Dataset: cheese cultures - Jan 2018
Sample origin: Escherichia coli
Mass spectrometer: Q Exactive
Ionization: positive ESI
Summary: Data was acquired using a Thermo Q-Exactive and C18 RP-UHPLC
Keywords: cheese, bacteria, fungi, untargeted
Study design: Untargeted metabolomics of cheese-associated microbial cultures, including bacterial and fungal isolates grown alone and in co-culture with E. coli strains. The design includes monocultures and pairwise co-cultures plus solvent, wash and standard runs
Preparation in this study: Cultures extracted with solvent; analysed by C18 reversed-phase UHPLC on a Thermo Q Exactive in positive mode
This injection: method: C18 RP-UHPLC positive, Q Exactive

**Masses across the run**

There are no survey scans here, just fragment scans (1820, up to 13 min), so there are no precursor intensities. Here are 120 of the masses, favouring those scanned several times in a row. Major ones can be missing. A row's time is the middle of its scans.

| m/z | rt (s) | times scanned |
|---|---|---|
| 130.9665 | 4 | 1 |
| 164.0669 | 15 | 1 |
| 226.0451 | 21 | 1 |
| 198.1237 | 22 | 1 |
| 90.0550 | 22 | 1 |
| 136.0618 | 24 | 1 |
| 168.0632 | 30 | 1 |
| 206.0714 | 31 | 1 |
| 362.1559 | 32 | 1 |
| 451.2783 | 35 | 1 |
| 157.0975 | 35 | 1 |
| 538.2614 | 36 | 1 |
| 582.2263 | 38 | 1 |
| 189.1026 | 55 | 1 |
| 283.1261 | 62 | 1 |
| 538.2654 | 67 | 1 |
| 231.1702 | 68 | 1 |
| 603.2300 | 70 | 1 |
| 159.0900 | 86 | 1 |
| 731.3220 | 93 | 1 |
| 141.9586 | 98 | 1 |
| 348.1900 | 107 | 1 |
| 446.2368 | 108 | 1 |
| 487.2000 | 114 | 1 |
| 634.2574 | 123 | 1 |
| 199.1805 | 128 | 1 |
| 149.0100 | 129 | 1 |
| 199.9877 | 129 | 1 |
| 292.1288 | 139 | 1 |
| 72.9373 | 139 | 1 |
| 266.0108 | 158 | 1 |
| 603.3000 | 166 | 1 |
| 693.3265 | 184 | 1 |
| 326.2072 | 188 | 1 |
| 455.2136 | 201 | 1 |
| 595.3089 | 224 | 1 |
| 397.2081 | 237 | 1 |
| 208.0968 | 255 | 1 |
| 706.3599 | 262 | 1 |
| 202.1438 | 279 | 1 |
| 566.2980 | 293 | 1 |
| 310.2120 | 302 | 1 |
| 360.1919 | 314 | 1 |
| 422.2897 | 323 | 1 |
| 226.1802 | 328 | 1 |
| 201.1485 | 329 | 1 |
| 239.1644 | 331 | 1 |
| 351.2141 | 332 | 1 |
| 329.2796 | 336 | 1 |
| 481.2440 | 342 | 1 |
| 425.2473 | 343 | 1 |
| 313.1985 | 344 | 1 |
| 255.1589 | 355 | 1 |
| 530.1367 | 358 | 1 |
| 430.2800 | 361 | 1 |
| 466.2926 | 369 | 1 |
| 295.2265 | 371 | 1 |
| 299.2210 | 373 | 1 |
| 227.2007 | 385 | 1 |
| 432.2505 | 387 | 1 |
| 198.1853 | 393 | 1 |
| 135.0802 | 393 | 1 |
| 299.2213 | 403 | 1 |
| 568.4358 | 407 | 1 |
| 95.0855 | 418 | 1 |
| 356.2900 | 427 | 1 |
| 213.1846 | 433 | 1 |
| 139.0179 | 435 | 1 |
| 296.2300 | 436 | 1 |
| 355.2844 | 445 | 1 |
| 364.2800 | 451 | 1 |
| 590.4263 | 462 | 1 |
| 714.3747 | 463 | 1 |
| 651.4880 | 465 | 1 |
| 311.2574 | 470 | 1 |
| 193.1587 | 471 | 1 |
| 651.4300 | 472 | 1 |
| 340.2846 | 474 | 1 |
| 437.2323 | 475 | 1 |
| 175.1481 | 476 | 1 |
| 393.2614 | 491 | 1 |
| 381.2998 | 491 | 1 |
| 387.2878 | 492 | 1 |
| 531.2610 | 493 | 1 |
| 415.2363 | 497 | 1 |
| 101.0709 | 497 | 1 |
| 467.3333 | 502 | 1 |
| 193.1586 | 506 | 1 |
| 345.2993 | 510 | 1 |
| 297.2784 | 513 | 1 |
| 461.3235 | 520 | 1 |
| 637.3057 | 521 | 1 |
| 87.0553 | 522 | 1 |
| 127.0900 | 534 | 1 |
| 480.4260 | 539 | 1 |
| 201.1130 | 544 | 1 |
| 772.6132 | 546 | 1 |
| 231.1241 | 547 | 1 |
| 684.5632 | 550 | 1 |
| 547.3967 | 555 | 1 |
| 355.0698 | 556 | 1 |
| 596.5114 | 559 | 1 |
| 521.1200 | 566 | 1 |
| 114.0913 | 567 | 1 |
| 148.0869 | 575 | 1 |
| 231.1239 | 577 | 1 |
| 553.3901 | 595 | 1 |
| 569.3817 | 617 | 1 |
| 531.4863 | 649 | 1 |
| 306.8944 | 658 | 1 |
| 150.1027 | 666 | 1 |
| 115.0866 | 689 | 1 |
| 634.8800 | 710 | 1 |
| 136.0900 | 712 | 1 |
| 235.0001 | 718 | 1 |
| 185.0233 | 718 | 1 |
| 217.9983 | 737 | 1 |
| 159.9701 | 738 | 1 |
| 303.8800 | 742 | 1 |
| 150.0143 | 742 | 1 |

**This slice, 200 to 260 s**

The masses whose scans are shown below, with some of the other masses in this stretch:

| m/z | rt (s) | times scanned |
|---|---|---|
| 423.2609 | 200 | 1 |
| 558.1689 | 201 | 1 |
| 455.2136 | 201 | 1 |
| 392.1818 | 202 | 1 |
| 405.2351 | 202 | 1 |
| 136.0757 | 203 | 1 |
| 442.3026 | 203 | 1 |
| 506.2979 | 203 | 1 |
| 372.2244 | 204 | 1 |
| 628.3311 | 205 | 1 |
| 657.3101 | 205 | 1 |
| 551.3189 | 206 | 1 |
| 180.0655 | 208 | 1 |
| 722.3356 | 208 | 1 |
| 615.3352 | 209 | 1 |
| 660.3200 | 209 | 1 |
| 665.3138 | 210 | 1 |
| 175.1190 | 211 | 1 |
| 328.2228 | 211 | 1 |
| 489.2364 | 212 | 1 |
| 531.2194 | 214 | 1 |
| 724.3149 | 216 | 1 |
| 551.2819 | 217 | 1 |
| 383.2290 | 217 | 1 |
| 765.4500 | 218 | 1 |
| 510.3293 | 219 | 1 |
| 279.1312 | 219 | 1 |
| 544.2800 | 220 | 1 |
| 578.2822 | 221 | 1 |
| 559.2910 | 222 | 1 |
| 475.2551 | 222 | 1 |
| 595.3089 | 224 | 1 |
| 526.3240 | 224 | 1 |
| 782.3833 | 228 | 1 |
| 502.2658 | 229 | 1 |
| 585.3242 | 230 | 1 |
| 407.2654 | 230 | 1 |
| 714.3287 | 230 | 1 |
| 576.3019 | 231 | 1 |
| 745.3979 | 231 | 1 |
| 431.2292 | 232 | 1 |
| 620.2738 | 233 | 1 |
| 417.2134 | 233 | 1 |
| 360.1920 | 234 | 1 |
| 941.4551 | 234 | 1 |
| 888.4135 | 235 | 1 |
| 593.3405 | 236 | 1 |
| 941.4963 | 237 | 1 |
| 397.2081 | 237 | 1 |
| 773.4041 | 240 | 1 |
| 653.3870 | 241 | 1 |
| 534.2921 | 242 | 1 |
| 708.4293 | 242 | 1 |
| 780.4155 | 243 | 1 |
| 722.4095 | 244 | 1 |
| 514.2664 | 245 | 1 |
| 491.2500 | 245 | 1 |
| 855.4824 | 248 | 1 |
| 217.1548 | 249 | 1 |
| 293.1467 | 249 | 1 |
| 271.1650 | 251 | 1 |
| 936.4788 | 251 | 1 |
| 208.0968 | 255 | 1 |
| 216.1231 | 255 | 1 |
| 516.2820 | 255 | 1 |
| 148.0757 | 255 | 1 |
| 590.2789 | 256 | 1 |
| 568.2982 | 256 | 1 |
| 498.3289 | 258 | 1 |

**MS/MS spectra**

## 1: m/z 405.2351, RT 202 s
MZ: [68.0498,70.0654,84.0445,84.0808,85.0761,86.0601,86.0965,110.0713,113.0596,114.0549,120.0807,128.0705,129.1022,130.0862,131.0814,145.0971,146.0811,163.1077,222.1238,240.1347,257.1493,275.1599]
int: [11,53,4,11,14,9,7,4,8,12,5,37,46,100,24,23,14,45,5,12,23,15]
Low-mass fragments fit 163.1077 C6H15N2O3+, 146.0811 C6H12NO3+, 145.0971 C6H13N2O2+, 131.0814 C5H11N2O2+, 130.0862 C6H12NO2+, 129.1022 C6H13N2O+, 128.0705 C6H10NO2+, 114.0549 C5H8NO2+, 113.0596 C6H9O2+, 86.0965 C5H12N+, 86.0601 C4H8NO+, 85.0761 C4H9N2+, 84.0808 C5H10N+, 70.0654 C4H8N+, 68.0498 C4H6N+. No formula scored well. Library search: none.

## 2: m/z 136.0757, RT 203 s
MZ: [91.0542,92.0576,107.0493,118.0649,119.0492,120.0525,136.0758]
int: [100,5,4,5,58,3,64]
The ion is C8H10NO+. (p = 1.00).
Assigned peaks: 136.0758 = precursor; 119.0492 = C8H7O+ loss of NH3; 118.0649 = C8H8N+ loss of H2O; 91.0542 = C7H7+ loss of CH3NO

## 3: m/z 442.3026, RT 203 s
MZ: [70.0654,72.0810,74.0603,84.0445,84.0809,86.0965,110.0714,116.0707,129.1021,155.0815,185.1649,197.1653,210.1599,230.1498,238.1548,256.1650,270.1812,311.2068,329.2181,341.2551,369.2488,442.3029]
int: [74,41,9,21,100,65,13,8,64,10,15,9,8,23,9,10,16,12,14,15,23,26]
Low-mass fragments fit 155.0815 C7H11N2O2+, 129.1021 C6H13N2O+, 116.0707 C5H10NO2+, 110.0714 C5H8N3+, 86.0965 C5H12N+, 84.0809 C5H10N+, 84.0445 C4H6NO+, 74.0603 C3H8NO+, 72.0810 C4H10N+, 70.0654 C4H8N+. Formula candidates: C21H40N5O5+ 0.39. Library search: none.

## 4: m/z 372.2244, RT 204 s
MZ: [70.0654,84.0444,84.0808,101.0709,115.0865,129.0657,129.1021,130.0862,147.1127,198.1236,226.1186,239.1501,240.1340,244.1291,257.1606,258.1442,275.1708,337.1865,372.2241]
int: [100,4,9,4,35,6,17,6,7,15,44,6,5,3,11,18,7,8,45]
Tentatively prolylglutaminyllysine, NCCCCC(NC(=O)C(CCC(N)=O)NC(=O)C1CCCN1)C(=O)O or a related isomer (C16H29N5O5, [M+H]+). (p = 0.52). Likely class: Polypeptides.
Assigned peaks: 372.2241 = precursor; 337.1865 = C16H25N4O4+ loss of H2O + NH3; 275.1708 = C11H23N4O4+ loss of C5H7NO; 258.1442 = C11H20N3O4+; 257.1606 = C11H21N4O3+; 240.1340 = C11H18N3O3+; 239.1501 = C11H19N4O2+; 226.1186 = C10H16N3O3+; 198.1236 = C9H16N3O2+; 147.1127 = C6H15N2O2+; 130.0862 = C6H12NO2+; 129.1021 = C6H13N2O+; 129.0657 = C5H9N2O2+; 115.0865 = C5H11N2O+; 101.0709 = C4H9N2O+; 84.0808 = C5H10N+; 70.0654 = C4H8N+

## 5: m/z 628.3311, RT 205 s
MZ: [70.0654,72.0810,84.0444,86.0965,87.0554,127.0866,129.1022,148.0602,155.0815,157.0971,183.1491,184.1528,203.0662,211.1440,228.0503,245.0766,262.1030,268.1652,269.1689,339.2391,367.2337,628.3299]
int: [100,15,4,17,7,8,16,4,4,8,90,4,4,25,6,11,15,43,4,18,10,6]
Low-mass fragments fit 157.0971 C7H13N2O2+, 129.1022 C6H13N2O+, 127.0866 C6H11N2O+, 87.0554 C3H7N2O+, 86.0965 C5H12N+, 72.0810 C4H10N+, 70.0654 C4H8N+. No formula scored well. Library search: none.

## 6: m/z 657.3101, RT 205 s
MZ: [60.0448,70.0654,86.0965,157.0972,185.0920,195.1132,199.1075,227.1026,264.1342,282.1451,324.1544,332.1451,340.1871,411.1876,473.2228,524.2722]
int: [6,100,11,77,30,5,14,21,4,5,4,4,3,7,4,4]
Low-mass fragments fit 157.0972 C7H13N2O2+, 86.0965 C5H12N+, 70.0654 C4H8N+, 60.0448 C2H6NO+. No formula scored well. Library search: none.

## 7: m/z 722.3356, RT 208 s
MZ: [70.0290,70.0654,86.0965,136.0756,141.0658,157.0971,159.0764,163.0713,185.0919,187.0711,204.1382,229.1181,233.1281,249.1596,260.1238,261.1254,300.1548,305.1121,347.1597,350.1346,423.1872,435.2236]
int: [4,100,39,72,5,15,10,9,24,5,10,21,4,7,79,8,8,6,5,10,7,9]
Low-mass fragments fit 159.0764 C6H11N2O3+, 157.0971 C7H13N2O2+, 136.0756 C8H10NO+, 86.0965 C5H12N+, 70.0654 C4H8N+. No formula scored well. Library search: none.

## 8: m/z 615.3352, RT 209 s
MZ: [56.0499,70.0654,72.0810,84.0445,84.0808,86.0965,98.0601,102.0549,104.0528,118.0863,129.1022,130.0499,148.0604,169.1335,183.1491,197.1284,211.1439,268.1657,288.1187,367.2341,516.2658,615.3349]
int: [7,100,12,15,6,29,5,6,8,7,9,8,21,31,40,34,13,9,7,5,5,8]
Low-mass fragments fit 169.1335 C9H17N2O+, 130.0499 C5H8NO3+, 129.1022 C6H13N2O+, 118.0863 C5H12NO2+, 102.0549 C4H8NO2+, 98.0601 C5H8NO+, 86.0965 C5H12N+, 84.0808 C5H10N+, 84.0445 C4H6NO+, 72.0810 C4H10N+, 70.0654 C4H8N+, 56.0499 C3H6N+. Formula candidates: C27H47N6O10+ 0.23. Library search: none.

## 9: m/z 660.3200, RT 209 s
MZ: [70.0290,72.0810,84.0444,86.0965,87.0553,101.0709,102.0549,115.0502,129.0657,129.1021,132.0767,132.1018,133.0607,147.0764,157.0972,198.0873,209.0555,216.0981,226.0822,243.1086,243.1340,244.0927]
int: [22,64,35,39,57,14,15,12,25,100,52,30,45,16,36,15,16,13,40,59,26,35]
C27H46N7O12+; most likely C27H45N7O12 as [M+H]+. No structure assigned. (p = 0.88). Likely class: Carboxylic acids and derivatives.
Assigned peaks: 244.0927 = C9H14N3O5+; 243.1340 = C11H19N2O4+; 243.1086 = C9H15N4O4+; 226.0822 = C9H12N3O4+; 216.0981 = C8H14N3O4+; 209.0555 = C9H9N2O4+; 198.0873 = C8H12N3O3+; 157.0972 = C7H13N2O2+; 147.0764 = C5H11N2O3+; 133.0607 = C4H9N2O3+; 132.1018 = C6H14NO2+; 132.0767 = C4H10N3O2+; 129.1021 = C6H13N2O+; 129.0657 = C5H9N2O2+; 115.0502 = C4H7N2O2+; 102.0549 = C4H8NO2+; 101.0709 = C4H9N2O+; 87.0553 = C3H7N2O+; 86.0965 = C5H12N+; 84.0444 = C4H6NO+; 72.0810 = C4H10N+; 70.0290 = C3H4NO+

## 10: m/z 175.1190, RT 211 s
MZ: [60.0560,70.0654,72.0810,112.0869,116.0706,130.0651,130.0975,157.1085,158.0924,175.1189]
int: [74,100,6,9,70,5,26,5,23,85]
C6H14N4O2, seen as [M+H]+. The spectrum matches Arginine, N=C(N)NCCCC(N)C(=O)O (MSI level 2). Class: Organic acids and derivatives > Carboxylic acids and derivatives.
Assigned peaks: 175.1189 = precursor; 158.0924 = C6H12N3O2+ loss of NH3; 157.1085 = C6H13N4O+ loss of H2O; 130.0975 = C5H12N3O+ loss of CH3NO; 116.0706 = C5H10NO2+ loss of CH5N3; 112.0869 = C5H10N3+ loss of CH5NO2; 72.0810 = C4H10N+; 70.0654 = C4H8N+

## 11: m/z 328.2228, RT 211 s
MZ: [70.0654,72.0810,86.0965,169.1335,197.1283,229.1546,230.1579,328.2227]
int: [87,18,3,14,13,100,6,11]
Tentatively Diprotin B, CC(C)CC(NC(=O)C1CCCN1C(=O)C(N)C(C)C)C(=O)O or a related isomer (C16H29N3O4, [M+H]+). (p = 0.52).
Possible structures for C16H29N3O4 [M+H]+ (probability): Diprotin B, CC(C)CC(NC(=O)C1CCCN1C(=O)C(N)C(C)C)C(=O)O, p=0.30; CCC(C)C(NC(=O)C1CCCN1C(=O)C(N)C(C)C)C(=O)O, p=0.11; none of these, p=0.59
Assigned peaks: 328.2227 = precursor; 229.1546 = C11H21N2O3+ loss of C5H9NO; 197.1283 = C10H17N2O2+; 169.1335 = C9H17N2O+; 72.0810 = C4H10N+; 70.0654 = C4H8N+

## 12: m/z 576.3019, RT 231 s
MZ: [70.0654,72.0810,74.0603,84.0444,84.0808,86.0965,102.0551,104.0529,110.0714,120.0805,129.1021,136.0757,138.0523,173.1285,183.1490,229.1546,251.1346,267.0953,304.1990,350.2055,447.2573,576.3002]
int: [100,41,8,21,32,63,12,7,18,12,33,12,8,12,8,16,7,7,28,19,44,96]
Ion formula probably C28H42N5O8+. Another ion of the same compound would help confirm this. (p = 0.63).
Assigned peaks: 576.3002 = precursor; 447.2573 = C20H37N3O8+•; 251.1346 = C8H19N4O5+; 229.1546 = C11H21N2O3+; 183.1490 = C10H19N2O+; 173.1285 = C8H17N2O2+; 136.0757 = C8H10NO+; 129.1021 = C6H13N2O+; 120.0805 = C8H10N+; 110.0714 = C5H8N3+; 102.0551 = C4H8NO2+; 86.0965 = C5H12N+; 84.0808 = C5H10N+; 84.0444 = C4H6NO+; 74.0603 = C3H8NO+; 72.0810 = C4H10N+; 70.0654 = C4H8N+

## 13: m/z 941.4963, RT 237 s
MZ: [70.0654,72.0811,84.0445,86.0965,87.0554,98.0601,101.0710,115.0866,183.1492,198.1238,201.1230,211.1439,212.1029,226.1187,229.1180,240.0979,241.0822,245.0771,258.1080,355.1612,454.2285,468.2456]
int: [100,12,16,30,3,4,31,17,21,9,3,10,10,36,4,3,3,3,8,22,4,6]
Low-mass fragments fit 115.0866 C5H11N2O+, 101.0710 C4H9N2O+, 86.0965 C5H12N+, 84.0445 C4H6NO+, 72.0811 C4H10N+, 70.0654 C4H8N+. No formula scored well. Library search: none.

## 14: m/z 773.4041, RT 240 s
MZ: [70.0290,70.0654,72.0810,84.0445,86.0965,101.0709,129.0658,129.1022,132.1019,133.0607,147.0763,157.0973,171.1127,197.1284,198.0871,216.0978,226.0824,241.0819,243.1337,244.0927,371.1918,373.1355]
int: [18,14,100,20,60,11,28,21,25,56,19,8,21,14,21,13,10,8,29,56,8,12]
The ion is C33H57N8O13+. (p = 0.92).
Assigned peaks: 244.0927 = C9H14N3O5+; 243.1337 = C11H19N2O4+; 241.0819 = C10H13N2O5+; 226.0824 = C9H12N3O4+; 216.0978 = C8H14N3O4+; 198.0871 = C8H12N3O3+; 197.1284 = C10H17N2O2+; 171.1127 = C8H15N2O2+; 157.0973 = C7H13N2O2+; 147.0763 = C5H11N2O3+; 133.0607 = C4H9N2O3+; 132.1019 = C6H14NO2+; 129.1022 = C6H13N2O+; 129.0658 = C5H9N2O2+; 101.0709 = C4H9N2O+; 86.0965 = C5H12N+; 84.0445 = C4H6NO+; 72.0810 = C4H10N+; 70.0654 = C4H8N+; 70.0290 = C3H4NO+

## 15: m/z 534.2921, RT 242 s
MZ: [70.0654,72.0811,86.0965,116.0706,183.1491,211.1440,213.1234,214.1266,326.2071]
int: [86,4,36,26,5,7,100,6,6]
C26H40N5O7+; most likely C26H39N5O7 as [M+H]+. No structure assigned. (p = 0.96).
Assigned peaks: 326.2071 = C16H28N3O4+; 213.1234 = C10H17N2O3+; 211.1440 = C11H19N2O2+; 183.1491 = C10H19N2O+; 116.0706 = C5H10NO2+; 86.0965 = C5H12N+; 70.0654 = C4H8N+

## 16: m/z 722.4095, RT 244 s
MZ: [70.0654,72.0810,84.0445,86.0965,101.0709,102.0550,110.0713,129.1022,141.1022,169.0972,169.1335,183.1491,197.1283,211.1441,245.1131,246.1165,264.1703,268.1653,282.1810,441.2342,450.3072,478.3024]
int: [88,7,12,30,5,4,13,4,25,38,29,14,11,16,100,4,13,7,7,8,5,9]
C34H56N7O10+; most likely C34H55N7O10 as [M+H]+. No structure assigned. (p = 0.92).
Possible structures for C34H55N7O10 [M+H]+ (probability): CC(C)CC(NC(=O)C1CCCN1C(=O)C(C)N)C(=O)N1CCCC1C(=O)NC(C(=O)N1CCCC1C(=O)NC(CCC(=O)O)C(=O)O)C(C)C (in silico), p=0.17; none of these, p=0.83
Assigned peaks: 441.2342 = C20H33N4O7+; 282.1810 = C14H24N3O3+; 268.1653 = C13H22N3O3+; 264.1703 = C14H22N3O2+; 245.1131 = C10H17N2O5+; 211.1441 = C11H19N2O2+; 197.1283 = C10H17N2O2+; 183.1491 = C10H19N2O+; 169.1335 = C9H17N2O+; 169.0972 = C8H13N2O2+; 141.1022 = C7H13N2O+; 129.1022 = C6H13N2O+; 110.0713 = C5H8N3+; 102.0550 = C4H8NO2+; 101.0709 = C4H9N2O+; 86.0965 = C5H12N+; 84.0445 = C4H6NO+; 72.0810 = C4H10N+; 70.0654 = C4H8N+

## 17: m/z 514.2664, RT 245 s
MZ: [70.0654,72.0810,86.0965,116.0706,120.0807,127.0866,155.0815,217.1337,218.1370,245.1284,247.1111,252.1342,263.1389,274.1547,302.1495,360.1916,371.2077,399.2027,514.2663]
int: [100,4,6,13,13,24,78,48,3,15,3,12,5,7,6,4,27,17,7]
C26H36N5O6+; most likely C26H35N5O6 as [M+H]+. No structure assigned. (p = 1.00). Likely class: Polypeptides.
Possible structures for C26H35N5O6 [M+H]+ (probability): O=C(NCC(=O)N1CCCC1C(=O)NC(Cc1ccccc1)C(=O)N1CCCC1C(=O)O)C1CCCN1 (in silico), p=0.21; none of these, p=0.79
Assigned peaks: 514.2663 = precursor; 399.2027 = C21H27N4O4+; 371.2077 = C20H27N4O3+; 302.1495 = C16H20N3O3+; 274.1547 = C15H20N3O2+; 263.1389 = C14H19N2O3+; 252.1342 = C12H18N3O3+; 245.1284 = C14H17N2O2+; 217.1337 = C13H17N2O+; 155.0815 = C7H11N2O2+; 127.0866 = C6H11N2O+; 120.0807 = C8H10N+; 116.0706 = C5H10NO2+; 86.0965 = C5H12N+; 72.0810 = C4H10N+; 70.0654 = C4H8N+

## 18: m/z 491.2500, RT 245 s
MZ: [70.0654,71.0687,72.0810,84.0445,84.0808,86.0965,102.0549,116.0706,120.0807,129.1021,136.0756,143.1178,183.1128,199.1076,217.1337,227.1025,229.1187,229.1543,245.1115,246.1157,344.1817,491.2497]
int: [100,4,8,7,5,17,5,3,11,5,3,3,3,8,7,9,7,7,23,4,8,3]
C24H35N4O7+; most likely C24H34N4O7 as [M+H]+. No structure assigned. (p = 0.94).
Possible structures for C24H34N4O7 [M+H]+ (probability): CC(C)C(NC(=O)C(CCC(=O)O)NC(=O)C1CCCN1C(=O)C(N)Cc1ccccc1)C(=O)O (in silico), p=0.23; none of these, p=0.77
Assigned peaks: 491.2497 = precursor; 344.1817 = C15H26N3O6+; 229.1543 = C11H21N2O3+; 229.1187 = C10H17N2O4+; 227.1025 = C10H15N2O4+; 217.1337 = C13H17N2O+; 199.1076 = C9H15N2O3+; 129.1021 = C6H13N2O+; 120.0807 = C8H10N+; 102.0549 = C4H8NO2+; 86.0965 = C5H12N+; 84.0808 = C5H10N+; 84.0445 = C4H6NO+; 72.0810 = C4H10N+; 70.0654 = C4H8N+

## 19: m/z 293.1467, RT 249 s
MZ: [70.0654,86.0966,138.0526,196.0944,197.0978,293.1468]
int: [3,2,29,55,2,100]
C13H22N2NaO4+; most likely C13H22N2O4 as [M+Na]+. No structure assigned. (p = 0.99). Likely class: Carboxylic acids and derivatives.
Possible structures for C13H22N2O4 [M+Na]+ (probability): CCC(C)C(NC(C)=O)C(=O)N1CCCC1C(=O)O (in silico), p=0.06; CC(=O)NC(CC(C)C)C(=O)N1CCCC1C(=O)O, p=0.04; none of these, p=0.90
Assigned peaks: 293.1468 = precursor; 196.0944 = C8H15NNaO3+ loss of C5H7NO; 138.0526 = C5H9NNaO2+; 70.0654 = C4H8N+

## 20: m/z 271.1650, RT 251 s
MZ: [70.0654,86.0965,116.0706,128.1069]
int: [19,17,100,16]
Appears at about the same time as scan 19, and the two masses fit one molecule, C13H22N2O4, as [M+Na]+ there and [M+H]+ here. The ion is then C13H23N2O4+.
Possible structures for C13H22N2O4 [M+H]+ (probability): CC(=O)NC(CC(C)C)C(=O)N1CCCC1C(=O)O, p=0.10; CCC(C)C(NC(C)=O)C(=O)N1CCCC1C(=O)O (in silico), p=0.07; none of these, p=0.83
Assigned peaks: 128.1069 = C7H14NO+; 116.0706 = C5H10NO2+; 86.0965 = C5H12N+; 70.0654 = C4H8N+

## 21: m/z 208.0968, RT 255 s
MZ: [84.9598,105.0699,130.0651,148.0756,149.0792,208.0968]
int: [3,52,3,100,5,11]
C11H14NO3+; most likely C11H13NO3 as [M+H]+. No structure assigned. (p = 0.91).
Possible structures for C11H13NO3 [M+H]+ (probability): methyl 2-oxo-2-(2-phenylethylamino)acetate, COC(=O)C(=O)NCCc1ccccc1, p=0.22; 3-oxo-3-(2-phenylethylamino)propanoic acid, O=C(O)CC(=O)NCCc1ccccc1 (in silico), p=0.14; none of these, p=0.64
Assigned peaks: 208.0968 = precursor; 148.0756 = C9H10NO+ loss of C2H4O2; 105.0699 = C8H9+

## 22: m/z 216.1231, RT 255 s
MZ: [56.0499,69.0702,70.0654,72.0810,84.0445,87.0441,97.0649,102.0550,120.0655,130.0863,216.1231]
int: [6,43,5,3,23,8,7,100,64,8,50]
The ion is C10H18NO4+. (p = 1.00). Likely class: Carboxylic acids and derivatives.
Possible structures for C10H17NO4 [M+H]+ (probability): CCC=CCC(=O)NC(C(=O)O)C(C)O (in silico), p=0.12; 2-(cyclopentanecarbonylamino)-3-hydroxybutanoic acid, CC(O)C(NC(=O)C1CCCC1)C(=O)O, p=0.07; none of these, p=0.81
Assigned peaks: 216.1231 = precursor; 130.0863 = C6H12NO2+ loss of C4H6O2; 120.0655 = C4H10NO3+ loss of C6H8O; 102.0550 = C4H8NO2+; 97.0649 = C6H9O+; 87.0441 = C4H7O2+; 84.0445 = C4H6NO+; 70.0654 = C4H8N+; 69.0702 = C5H9+; 56.0499 = C3H6N+

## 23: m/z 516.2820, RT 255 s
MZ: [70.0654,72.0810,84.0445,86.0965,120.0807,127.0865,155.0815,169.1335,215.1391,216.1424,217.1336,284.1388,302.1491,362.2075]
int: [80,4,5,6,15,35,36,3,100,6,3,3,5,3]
C26H38N5O6+; most likely C26H37N5O6 as [M+H]+. No structure assigned. (p = 0.99). Likely class: Polypeptides.
Possible structures for C26H37N5O6 [M+H]+ (probability): CC(C)C(NC(=O)C1CCCN1C(=O)C(Cc1ccccc1)NC(=O)C1CCCN1C(=O)CN)C(=O)O (in silico), p=0.20; none of these, p=0.80
Assigned peaks: 302.1491 = C16H20N3O3+; 215.1391 = C10H19N2O3+; 155.0815 = C7H11N2O2+; 127.0865 = C6H11N2O+; 120.0807 = C8H10N+; 86.0965 = C5H12N+; 84.0445 = C4H6NO+; 70.0654 = C4H8N+

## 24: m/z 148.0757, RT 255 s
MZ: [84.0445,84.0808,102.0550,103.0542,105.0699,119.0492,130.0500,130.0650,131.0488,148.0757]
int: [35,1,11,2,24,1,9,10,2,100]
C9H10NO+; most likely C9H9NO as [M+H]+. No structure assigned. (p = 0.99).
Possible structures for C9H9NO [M+H]+ (probability): OC1=NCCc2ccccc21, p=0.32; 1,2-dihydroisoquinolin-3-ol, OC1=Cc2ccccc2CN1, p=0.05; none of these, p=0.63
Assigned peaks: 148.0757 = precursor; 131.0488 = C9H7O+ loss of NH3; 130.0650 = C9H8N+ loss of H2O; 105.0699 = C8H9+ loss of HNCO; 103.0542 = C8H7+ loss of CH3NO; 84.0445 = C4H6NO+ loss of C5H4

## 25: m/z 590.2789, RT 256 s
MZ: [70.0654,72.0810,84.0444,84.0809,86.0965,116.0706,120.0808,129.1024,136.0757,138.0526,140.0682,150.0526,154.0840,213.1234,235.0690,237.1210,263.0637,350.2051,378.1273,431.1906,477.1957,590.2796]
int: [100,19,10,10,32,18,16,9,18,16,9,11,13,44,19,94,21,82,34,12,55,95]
C26H41N5NaO9+; most likely C26H41N5O9 as [M+Na]+. No structure assigned. (p = 0.98). Likely class: Polypeptides.
Assigned peaks: 590.2796 = precursor; 477.1957 = C20H30N4NaO8+; 431.1906 = C19H28N4NaO6+; 378.1273 = C15H21N3NaO7+; 350.2051 = C16H29N3NaO4+; 263.0637 = C10H12N2NaO5+; 237.1210 = C10H18N2NaO3+; 235.0690 = C9H12N2NaO4+; 213.1234 = C10H17N2O3+; 154.0840 = C6H13NNaO2+; 150.0526 = C6H9NNaO2+; 140.0682 = C5H11NNaO2+; 138.0526 = C5H9NNaO2+; 136.0757 = C8H10NO+; 129.1024 = C6H13N2O+; 120.0808 = C8H10N+; 116.0706 = C5H10NO2+; 86.0965 = C5H12N+; 84.0809 = C5H10N+; 84.0444 = C4H6NO+; 72.0810 = C4H10N+; 70.0654 = C4H8N+

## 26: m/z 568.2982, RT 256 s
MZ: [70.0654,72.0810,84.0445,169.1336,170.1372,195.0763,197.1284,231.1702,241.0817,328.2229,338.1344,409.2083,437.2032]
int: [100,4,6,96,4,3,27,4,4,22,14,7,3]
Appears at about the same time as scan 25, and together they fit one molecule, C26H41N5O9, as [M+Na]+ there and [M+H]+ here. So this ion is probably C26H42N5O9+.
Possible structures for C26H41N5O9 [M+H]+ (probability): CC(C)CC(NC(=O)C(NC(=O)C1CCCN1C(=O)C(CCC(=O)O)NC(=O)C1CCC(=O)N1)C(C)C)C(=O)O (in silico), p=0.12; none of these, p=0.88
Assigned peaks: 409.2083 = C19H29N4O6+; 338.1344 = C15H20N3O6+; 328.2229 = C16H30N3O4+; 241.0817 = C10H13N2O5+; 197.1284 = C10H17N2O2+; 169.1336 = C9H17N2O+; 84.0445 = C4H6NO+; 72.0810 = C4H10N+; 70.0654 = C4H8N+

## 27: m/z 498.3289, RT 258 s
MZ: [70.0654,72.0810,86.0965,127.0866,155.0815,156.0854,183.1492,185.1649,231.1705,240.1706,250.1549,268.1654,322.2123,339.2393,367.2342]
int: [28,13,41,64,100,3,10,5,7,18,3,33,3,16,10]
C24H44N5O6+; most likely C24H43N5O6 as [M+H]+. No structure assigned. (p = 0.99). Likely class: Polypeptides.
Assigned peaks: 367.2342 = C18H31N4O4+; 339.2393 = C17H31N4O3+; 268.1654 = C13H22N3O3+; 240.1706 = C12H22N3O2+; 231.1705 = C11H23N2O3+; 185.1649 = C10H21N2O+; 183.1492 = C10H19N2O+; 155.0815 = C7H11N2O2+; 127.0866 = C6H11N2O+; 86.0965 = C5H12N+; 72.0810 = C4H10N+; 70.0654 = C4H8N+

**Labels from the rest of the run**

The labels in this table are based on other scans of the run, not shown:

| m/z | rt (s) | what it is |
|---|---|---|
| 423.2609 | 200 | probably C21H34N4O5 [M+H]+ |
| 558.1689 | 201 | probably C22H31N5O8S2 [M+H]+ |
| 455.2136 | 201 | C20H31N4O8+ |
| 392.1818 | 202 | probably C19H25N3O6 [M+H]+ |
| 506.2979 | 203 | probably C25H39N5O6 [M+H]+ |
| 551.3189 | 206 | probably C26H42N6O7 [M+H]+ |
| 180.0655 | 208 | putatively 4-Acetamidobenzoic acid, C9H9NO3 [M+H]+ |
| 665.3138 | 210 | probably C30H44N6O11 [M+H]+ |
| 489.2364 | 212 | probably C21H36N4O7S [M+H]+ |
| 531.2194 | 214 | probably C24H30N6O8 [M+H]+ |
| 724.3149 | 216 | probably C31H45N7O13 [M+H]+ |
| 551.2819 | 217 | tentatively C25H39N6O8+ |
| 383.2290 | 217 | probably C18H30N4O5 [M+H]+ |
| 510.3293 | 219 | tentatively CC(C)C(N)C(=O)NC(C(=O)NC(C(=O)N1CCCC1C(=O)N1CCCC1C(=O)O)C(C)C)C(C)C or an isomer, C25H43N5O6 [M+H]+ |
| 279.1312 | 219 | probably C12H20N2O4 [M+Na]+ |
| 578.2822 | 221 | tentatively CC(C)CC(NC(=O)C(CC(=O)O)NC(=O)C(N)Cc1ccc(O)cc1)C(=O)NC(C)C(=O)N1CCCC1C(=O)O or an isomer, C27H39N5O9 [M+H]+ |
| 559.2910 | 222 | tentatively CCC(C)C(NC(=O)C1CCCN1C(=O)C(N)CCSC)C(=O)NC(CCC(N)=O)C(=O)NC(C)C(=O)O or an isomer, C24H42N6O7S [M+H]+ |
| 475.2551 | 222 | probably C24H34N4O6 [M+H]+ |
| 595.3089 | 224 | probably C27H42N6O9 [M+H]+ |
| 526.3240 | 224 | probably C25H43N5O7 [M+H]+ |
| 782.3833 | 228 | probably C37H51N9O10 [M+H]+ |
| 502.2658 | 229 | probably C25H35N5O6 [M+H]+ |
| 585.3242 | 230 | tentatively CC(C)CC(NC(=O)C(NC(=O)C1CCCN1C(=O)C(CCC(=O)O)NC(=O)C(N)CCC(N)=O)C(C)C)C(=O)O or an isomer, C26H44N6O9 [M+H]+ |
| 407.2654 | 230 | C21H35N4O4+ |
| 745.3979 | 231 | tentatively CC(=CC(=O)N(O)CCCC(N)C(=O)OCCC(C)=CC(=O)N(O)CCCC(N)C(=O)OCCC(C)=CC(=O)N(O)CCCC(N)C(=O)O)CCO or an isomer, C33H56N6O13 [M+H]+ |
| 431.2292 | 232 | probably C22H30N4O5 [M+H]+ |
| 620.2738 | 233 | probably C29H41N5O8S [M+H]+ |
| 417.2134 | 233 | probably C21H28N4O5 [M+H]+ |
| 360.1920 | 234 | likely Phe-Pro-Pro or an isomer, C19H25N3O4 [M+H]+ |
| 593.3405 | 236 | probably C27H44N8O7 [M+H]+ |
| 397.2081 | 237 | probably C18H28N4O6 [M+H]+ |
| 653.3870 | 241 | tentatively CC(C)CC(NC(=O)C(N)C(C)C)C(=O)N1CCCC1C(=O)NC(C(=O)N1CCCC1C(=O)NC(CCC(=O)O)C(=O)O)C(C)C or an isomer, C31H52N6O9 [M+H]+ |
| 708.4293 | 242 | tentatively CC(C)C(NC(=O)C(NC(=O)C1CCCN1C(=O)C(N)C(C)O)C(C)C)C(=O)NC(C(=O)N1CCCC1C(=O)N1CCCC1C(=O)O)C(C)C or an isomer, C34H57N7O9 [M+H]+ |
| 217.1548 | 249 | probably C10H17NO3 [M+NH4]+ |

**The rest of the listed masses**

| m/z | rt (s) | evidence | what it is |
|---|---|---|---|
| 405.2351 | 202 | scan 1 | no label |
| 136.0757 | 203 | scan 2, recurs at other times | C8H10NO+ (perhaps background, or a peak's tail) |
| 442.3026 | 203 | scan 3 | no label |
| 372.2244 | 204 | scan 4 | tentatively prolylglutaminyllysine or an isomer, C16H29N5O5 [M+H]+ |
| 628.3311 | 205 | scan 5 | no label |
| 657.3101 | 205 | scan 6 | no label |
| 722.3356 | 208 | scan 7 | no label |
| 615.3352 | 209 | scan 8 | no label |
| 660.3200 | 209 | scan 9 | probably C27H45N7O12 [M+H]+ |
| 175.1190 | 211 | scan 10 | putatively Arginine, C6H14N4O2 [M+H]+ |
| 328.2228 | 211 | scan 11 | tentatively Diprotin B or an isomer, C16H29N3O4 [M+H]+ |
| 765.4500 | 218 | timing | probably [2M+H]+ of the molecule that gives 383.2290 (C18H30N4O5) |
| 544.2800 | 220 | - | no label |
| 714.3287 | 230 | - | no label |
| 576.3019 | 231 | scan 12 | tentatively C28H42N5O8+ |
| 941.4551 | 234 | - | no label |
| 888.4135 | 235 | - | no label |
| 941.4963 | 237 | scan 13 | no label |
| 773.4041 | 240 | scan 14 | C33H57N8O13+ |
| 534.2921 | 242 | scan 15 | probably C26H39N5O7 [M+H]+ |
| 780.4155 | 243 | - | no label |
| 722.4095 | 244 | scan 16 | probably C34H55N7O10 [M+H]+ |
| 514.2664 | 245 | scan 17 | probably C26H35N5O6 [M+H]+ |
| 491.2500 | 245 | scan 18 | probably C24H34N4O7 [M+H]+ |
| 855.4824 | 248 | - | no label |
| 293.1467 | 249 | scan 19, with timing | probably [M+Na]+ of the molecule that gives 271.1650 (C13H22N2O4) |
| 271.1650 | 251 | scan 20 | probably C13H22N2O4 [M+H]+ |
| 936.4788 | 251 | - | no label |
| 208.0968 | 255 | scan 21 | probably C11H13NO3 [M+H]+ |
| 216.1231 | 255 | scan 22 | C10H18NO4+ |
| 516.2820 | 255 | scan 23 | probably C26H37N5O6 [M+H]+ |
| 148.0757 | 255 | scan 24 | probably C9H9NO [M+H]+ |
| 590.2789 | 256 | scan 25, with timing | probably [M+Na]+ of the molecule that gives 568.2982 (C26H41N5O9) |
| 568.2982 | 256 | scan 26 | probably C26H41N5O9 [M+H]+ |
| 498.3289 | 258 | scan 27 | probably C24H43N5O6 [M+H]+ |

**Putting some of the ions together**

- At 217 s, 2 masses probably come from one molecule, C18H30N4O5: 383.2290 [M+H]+ and 765.4500 [2M+H]+.
- At 251 s, 2 masses probably come from one molecule, C13H22N2O4: 271.1650 [M+H]+ and 293.1467 [M+Na]+.
- At 256 s, 2 masses probably come from one molecule, C26H41N5O9: 568.2982 [M+H]+ and 590.2789 [M+Na]+.